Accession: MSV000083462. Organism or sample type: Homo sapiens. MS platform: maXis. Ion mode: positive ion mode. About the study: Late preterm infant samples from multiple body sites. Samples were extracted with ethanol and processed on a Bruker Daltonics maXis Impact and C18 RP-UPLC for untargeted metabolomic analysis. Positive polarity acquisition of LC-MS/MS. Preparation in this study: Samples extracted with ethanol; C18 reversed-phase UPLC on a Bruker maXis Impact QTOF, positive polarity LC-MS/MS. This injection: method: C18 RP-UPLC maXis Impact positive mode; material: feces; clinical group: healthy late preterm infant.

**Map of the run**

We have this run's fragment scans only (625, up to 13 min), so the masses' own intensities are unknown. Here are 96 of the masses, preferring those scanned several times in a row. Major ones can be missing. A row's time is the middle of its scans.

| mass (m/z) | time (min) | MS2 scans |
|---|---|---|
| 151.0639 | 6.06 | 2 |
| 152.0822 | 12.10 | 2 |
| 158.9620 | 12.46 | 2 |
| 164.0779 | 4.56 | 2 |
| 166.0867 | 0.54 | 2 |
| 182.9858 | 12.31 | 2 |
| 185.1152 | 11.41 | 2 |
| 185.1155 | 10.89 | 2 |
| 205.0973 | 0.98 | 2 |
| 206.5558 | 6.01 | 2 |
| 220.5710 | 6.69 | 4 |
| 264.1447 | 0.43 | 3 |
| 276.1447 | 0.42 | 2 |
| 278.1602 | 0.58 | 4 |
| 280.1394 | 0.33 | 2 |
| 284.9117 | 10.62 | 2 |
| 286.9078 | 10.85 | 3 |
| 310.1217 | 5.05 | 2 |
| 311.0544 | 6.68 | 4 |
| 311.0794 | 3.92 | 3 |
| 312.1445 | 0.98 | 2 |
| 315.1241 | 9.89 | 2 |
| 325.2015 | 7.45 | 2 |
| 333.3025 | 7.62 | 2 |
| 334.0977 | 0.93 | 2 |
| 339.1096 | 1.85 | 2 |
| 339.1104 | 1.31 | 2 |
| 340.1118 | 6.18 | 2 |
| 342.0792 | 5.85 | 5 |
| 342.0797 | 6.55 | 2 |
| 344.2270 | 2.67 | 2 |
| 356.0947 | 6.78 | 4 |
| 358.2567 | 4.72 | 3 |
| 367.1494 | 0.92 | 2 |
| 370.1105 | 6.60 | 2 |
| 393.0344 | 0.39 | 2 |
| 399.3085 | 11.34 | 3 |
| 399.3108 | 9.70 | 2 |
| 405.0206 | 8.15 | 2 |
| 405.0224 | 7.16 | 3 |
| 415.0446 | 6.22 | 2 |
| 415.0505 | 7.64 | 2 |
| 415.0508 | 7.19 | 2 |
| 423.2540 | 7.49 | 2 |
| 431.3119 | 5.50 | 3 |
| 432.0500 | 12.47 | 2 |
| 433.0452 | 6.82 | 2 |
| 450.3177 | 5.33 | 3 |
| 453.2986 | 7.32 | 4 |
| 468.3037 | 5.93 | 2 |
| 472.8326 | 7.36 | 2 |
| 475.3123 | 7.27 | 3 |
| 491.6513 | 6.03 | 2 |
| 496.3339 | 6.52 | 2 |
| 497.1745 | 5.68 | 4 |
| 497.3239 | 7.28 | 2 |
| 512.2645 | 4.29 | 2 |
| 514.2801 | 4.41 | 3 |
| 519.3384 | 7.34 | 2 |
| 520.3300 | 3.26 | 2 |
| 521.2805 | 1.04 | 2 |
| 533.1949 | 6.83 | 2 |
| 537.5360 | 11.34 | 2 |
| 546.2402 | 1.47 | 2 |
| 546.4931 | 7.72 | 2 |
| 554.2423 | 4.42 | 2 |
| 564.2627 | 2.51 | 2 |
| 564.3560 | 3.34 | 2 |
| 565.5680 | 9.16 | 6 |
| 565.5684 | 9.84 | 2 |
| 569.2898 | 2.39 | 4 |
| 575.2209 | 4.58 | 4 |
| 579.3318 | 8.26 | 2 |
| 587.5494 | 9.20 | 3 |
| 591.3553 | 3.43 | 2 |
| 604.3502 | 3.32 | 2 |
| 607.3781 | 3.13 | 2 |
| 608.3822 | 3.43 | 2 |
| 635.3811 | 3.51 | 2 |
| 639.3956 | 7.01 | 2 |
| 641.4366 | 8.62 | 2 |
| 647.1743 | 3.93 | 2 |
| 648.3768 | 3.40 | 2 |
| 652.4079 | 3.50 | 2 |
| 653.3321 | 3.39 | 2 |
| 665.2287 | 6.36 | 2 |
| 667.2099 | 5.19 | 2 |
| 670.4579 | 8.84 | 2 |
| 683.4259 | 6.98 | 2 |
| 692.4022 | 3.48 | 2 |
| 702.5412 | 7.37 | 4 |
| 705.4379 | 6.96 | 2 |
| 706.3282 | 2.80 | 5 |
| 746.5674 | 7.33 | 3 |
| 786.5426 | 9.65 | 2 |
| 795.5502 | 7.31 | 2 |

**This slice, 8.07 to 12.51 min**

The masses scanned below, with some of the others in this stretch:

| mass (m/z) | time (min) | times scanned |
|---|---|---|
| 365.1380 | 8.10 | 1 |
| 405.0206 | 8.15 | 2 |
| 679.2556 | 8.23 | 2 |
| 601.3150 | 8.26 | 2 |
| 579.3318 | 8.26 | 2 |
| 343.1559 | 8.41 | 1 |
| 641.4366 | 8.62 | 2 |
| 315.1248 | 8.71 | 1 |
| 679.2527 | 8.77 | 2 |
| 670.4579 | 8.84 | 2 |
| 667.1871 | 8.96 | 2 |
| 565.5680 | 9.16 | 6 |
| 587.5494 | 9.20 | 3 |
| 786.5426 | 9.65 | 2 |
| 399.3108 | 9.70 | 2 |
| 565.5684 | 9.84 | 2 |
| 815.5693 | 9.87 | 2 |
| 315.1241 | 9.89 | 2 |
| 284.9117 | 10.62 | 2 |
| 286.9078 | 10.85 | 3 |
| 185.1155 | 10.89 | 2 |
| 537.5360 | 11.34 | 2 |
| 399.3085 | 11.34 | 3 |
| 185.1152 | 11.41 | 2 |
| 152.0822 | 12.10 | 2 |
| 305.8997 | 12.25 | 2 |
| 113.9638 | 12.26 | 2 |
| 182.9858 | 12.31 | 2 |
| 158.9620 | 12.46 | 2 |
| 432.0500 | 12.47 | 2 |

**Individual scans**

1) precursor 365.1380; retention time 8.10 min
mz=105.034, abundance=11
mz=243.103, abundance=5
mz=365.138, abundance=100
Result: Likely formula C20H22O5 ([M+Na]+, ion C20H22NaO5+). Likely class: Benzene and substituted derivatives. This scan alone may not settle the call.
Peak formulas, by exact mass: 105.034: C7H5O+; 243.103: C15H15O3+; 365.138: C20H22NaO5+ precursor
Chance of each structure for C20H22O5 [M+Na]+: Di(propylene glycol) dibenzoate, CC(COCC(C)OC(=O)c1ccccc1)OC(=O)c1ccccc1, p=0.18; 2-(2-benzoyloxypropoxy)propyl benzoate, CC(COC(=O)c1ccccc1)OCC(C)OC(=O)c1ccccc1, p=0.14; 1-(1-benzoyloxypropoxy)propyl benzoate, CCC(OC(=O)c1ccccc1)OC(CC)OC(=O)c1ccccc1, p=0.06; 3-(3-benzoyloxypropoxy)propyl benzoate, O=C(OCCCOCCCOC(=O)c1ccccc1)c1ccccc1, p=0.03; other, p=0.59

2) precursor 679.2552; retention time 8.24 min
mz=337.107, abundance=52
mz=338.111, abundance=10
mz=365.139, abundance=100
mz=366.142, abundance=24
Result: Candidate ion formulas, none certain: C33H43O15+ 0.49. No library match.

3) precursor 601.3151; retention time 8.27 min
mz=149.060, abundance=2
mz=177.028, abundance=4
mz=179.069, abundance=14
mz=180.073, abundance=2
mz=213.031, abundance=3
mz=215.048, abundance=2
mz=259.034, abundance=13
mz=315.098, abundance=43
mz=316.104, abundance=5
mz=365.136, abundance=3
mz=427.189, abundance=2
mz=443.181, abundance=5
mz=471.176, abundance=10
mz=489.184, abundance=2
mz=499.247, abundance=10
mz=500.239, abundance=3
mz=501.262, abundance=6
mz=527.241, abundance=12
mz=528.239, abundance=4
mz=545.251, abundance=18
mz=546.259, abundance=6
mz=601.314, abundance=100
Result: Likely formula C28H51O10P ([M+Na]+, ion C28H51NaO10P+). This scan alone may not settle the call.
Peak formulas, by exact mass: 149.060: C9H9O2+; 177.028: C4H11NaO4P+; 443.181: C19H33NaO8P+; 471.176: C20H33NaO9P+; 489.184: C20H35NaO10P+; 527.241: C24H41NaO9P+ loss of C4H10O; 545.251: C24H43NaO10P+ loss of C4H8; 601.314: C28H51NaO10P+ precursor

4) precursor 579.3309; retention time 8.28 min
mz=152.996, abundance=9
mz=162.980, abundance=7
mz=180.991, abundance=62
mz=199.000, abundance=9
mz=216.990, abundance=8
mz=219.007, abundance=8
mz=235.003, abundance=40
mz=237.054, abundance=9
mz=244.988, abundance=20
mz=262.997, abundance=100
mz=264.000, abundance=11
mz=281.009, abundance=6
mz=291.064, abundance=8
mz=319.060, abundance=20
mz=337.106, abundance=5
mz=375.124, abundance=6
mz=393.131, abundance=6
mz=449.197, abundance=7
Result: Appears at about the same time as scan 3, and together they fit one molecule, C28H51O10P, as [M+Na]+ there and [M+H]+ here. That would make the ion C28H52O10P+.

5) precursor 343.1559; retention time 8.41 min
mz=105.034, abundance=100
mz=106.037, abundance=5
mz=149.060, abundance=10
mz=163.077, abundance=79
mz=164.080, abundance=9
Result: Likely formula C20H22O5 ([M+H]+, ion C20H23O5+). This scan alone may not settle the call.
Peak formulas, by exact mass: 105.034: C7H5O+; 149.060: C9H9O2+

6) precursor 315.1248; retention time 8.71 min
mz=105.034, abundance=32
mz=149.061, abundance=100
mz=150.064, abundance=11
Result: Likely Diethylene glycol dibenzoate, O=C(OCCOCCOC(=O)c1ccccc1)c1ccccc1 or a close isomer (C18H18O5, [M+H]+).
Peak formulas, by exact mass: 105.034: C7H5O+; 149.061: C9H9O2+
Chance of each structure for C18H18O5 [M+H]+: Diethylene glycol dibenzoate, O=C(OCCOCCOC(=O)c1ccccc1)c1ccccc1, p=0.45; other, p=0.55

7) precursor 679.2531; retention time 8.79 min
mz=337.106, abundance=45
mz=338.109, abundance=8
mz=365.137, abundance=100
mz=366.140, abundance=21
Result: Candidate ion formulas, none certain: C33H43O15+ 0.29. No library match.

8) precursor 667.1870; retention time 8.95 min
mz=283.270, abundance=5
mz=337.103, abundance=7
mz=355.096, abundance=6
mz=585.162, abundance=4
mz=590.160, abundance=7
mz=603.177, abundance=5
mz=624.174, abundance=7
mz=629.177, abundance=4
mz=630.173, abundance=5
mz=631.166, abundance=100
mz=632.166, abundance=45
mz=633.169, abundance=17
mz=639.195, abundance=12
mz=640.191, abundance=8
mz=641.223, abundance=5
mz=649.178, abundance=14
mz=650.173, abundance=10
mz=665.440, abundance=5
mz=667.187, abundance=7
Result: Best formula C30H35FN2O12S as [M+H]+; not identified further.
Peak formulas, by exact mass: 603.177: C29H32FN2O9S+ loss of CH2O2 + H2O; 639.195: C29H36FN2O11S+ loss of CO; 640.191: C29H35FNO12S+ loss of HCN; 649.178: C30H34FN2O11S+ loss of H2O; 650.173: C30H33FNO12S+ loss of NH3

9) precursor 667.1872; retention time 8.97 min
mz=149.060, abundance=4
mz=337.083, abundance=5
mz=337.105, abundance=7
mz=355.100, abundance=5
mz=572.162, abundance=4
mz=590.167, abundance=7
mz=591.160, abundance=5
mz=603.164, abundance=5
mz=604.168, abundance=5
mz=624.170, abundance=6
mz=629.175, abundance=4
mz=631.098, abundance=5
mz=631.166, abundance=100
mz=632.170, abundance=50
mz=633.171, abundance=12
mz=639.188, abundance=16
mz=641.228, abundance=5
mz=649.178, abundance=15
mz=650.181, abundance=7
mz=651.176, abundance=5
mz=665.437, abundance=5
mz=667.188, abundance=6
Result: Neutral losses: H2O to 649.178, 2 H2O to 631.166. No confident formula. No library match.

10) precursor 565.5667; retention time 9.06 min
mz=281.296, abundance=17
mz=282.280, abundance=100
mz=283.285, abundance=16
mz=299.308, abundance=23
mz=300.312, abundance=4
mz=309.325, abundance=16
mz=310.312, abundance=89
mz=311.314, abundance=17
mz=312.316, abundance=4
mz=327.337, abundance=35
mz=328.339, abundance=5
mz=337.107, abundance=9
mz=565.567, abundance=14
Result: Likely N-[2-(hexadecanoylamino)ethyl]octadecanamide, CCCCCCCCCCCCCCCCCC(=O)NCCNC(=O)CCCCCCCCCCCCCCC or a close isomer (C36H72N2O2, [M+H]+). Likely class: Fatty Acyls.
Peak formulas, by exact mass: 281.296: C18H37N2+; 282.280: C18H36NO+; 299.308: C18H39N2O+; 309.325: C20H41N2+; 310.312: C20H40NO+; 327.337: C20H43N2O+; 565.567: C36H73N2O2+ precursor

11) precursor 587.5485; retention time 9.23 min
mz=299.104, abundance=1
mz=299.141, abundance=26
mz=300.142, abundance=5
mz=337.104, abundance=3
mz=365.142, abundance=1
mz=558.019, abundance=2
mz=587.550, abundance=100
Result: Comes out with scan 10, and the two masses fit one molecule, C36H72N2O2, as [M+H]+ there and [M+Na]+ here. That would make the ion C36H72N2NaO2+.

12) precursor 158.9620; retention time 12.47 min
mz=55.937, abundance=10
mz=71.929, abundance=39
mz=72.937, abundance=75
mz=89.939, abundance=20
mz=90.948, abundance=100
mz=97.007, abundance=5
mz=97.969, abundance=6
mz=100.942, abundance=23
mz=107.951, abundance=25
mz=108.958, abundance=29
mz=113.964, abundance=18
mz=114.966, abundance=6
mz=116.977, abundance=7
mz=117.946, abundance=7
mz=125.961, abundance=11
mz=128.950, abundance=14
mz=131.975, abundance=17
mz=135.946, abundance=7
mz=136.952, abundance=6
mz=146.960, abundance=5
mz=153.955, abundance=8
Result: Reads as salt cluster ion.

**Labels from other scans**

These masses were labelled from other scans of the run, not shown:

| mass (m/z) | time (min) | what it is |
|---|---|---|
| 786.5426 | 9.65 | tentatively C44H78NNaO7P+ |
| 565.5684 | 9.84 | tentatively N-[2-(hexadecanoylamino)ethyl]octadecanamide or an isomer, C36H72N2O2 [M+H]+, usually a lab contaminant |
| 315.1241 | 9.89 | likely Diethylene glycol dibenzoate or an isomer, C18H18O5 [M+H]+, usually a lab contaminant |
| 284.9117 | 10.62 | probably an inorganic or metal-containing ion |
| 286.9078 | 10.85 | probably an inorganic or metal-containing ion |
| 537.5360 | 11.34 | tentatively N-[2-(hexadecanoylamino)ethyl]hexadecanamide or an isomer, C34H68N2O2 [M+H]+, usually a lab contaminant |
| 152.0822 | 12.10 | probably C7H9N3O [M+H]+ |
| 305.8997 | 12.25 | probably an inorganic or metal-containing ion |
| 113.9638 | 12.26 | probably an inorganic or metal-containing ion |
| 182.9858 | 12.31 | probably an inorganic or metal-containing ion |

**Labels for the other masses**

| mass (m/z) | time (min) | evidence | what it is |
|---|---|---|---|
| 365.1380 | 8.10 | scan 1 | probably C20H22O5 [M+Na]+ |
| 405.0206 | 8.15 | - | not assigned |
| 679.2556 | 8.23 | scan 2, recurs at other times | not assigned (perhaps background, or a peak's tail) |
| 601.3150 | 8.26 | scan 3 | probably C28H51O10P [M+Na]+ |
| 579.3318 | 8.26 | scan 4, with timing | probably [M+H]+ of the molecule that gives 601.3150 (C28H51O10P) |
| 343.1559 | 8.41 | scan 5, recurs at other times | probably C20H22O5 [M+H]+ (perhaps background, or a peak's tail) |
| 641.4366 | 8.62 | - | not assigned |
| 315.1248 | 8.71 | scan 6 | likely Diethylene glycol dibenzoate or an isomer, C18H18O5 [M+H]+, usually a lab contaminant |
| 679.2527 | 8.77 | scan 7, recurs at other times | not assigned (perhaps background, or a peak's tail) |
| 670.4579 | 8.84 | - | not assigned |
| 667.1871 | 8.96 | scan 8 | probably C30H35FN2O12S [M+H]+ |
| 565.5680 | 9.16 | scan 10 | likely N-[2-(hexadecanoylamino)ethyl]octadecanamide or an isomer, C36H72N2O2 [M+H]+, usually a lab contaminant |
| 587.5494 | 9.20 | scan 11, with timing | probably [M+Na]+ of the molecule that gives 565.5680 (likely N-[2-(hexadecanoylamino)ethyl]octadecanamide or an isomer), usually a lab contaminant |
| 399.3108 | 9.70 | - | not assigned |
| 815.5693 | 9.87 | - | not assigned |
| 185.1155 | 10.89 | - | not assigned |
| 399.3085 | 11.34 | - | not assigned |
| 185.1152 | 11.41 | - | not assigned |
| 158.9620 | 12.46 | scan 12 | probably a salt cluster ion |
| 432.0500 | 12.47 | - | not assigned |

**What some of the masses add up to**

- At 8.26 min, 2 masses probably come from one molecule, C28H51O10P: 601.3150 [M+Na]+ and 579.3318 [M+H]+.
- At 9.16 min, 2 masses probably come from one molecule, likely N-[2-(hexadecanoylamino)ethyl]octadecanamide or an isomer (C36H72N2O2), usually a lab contaminant: 565.5680 [M+H]+ and 587.5494 [M+Na]+.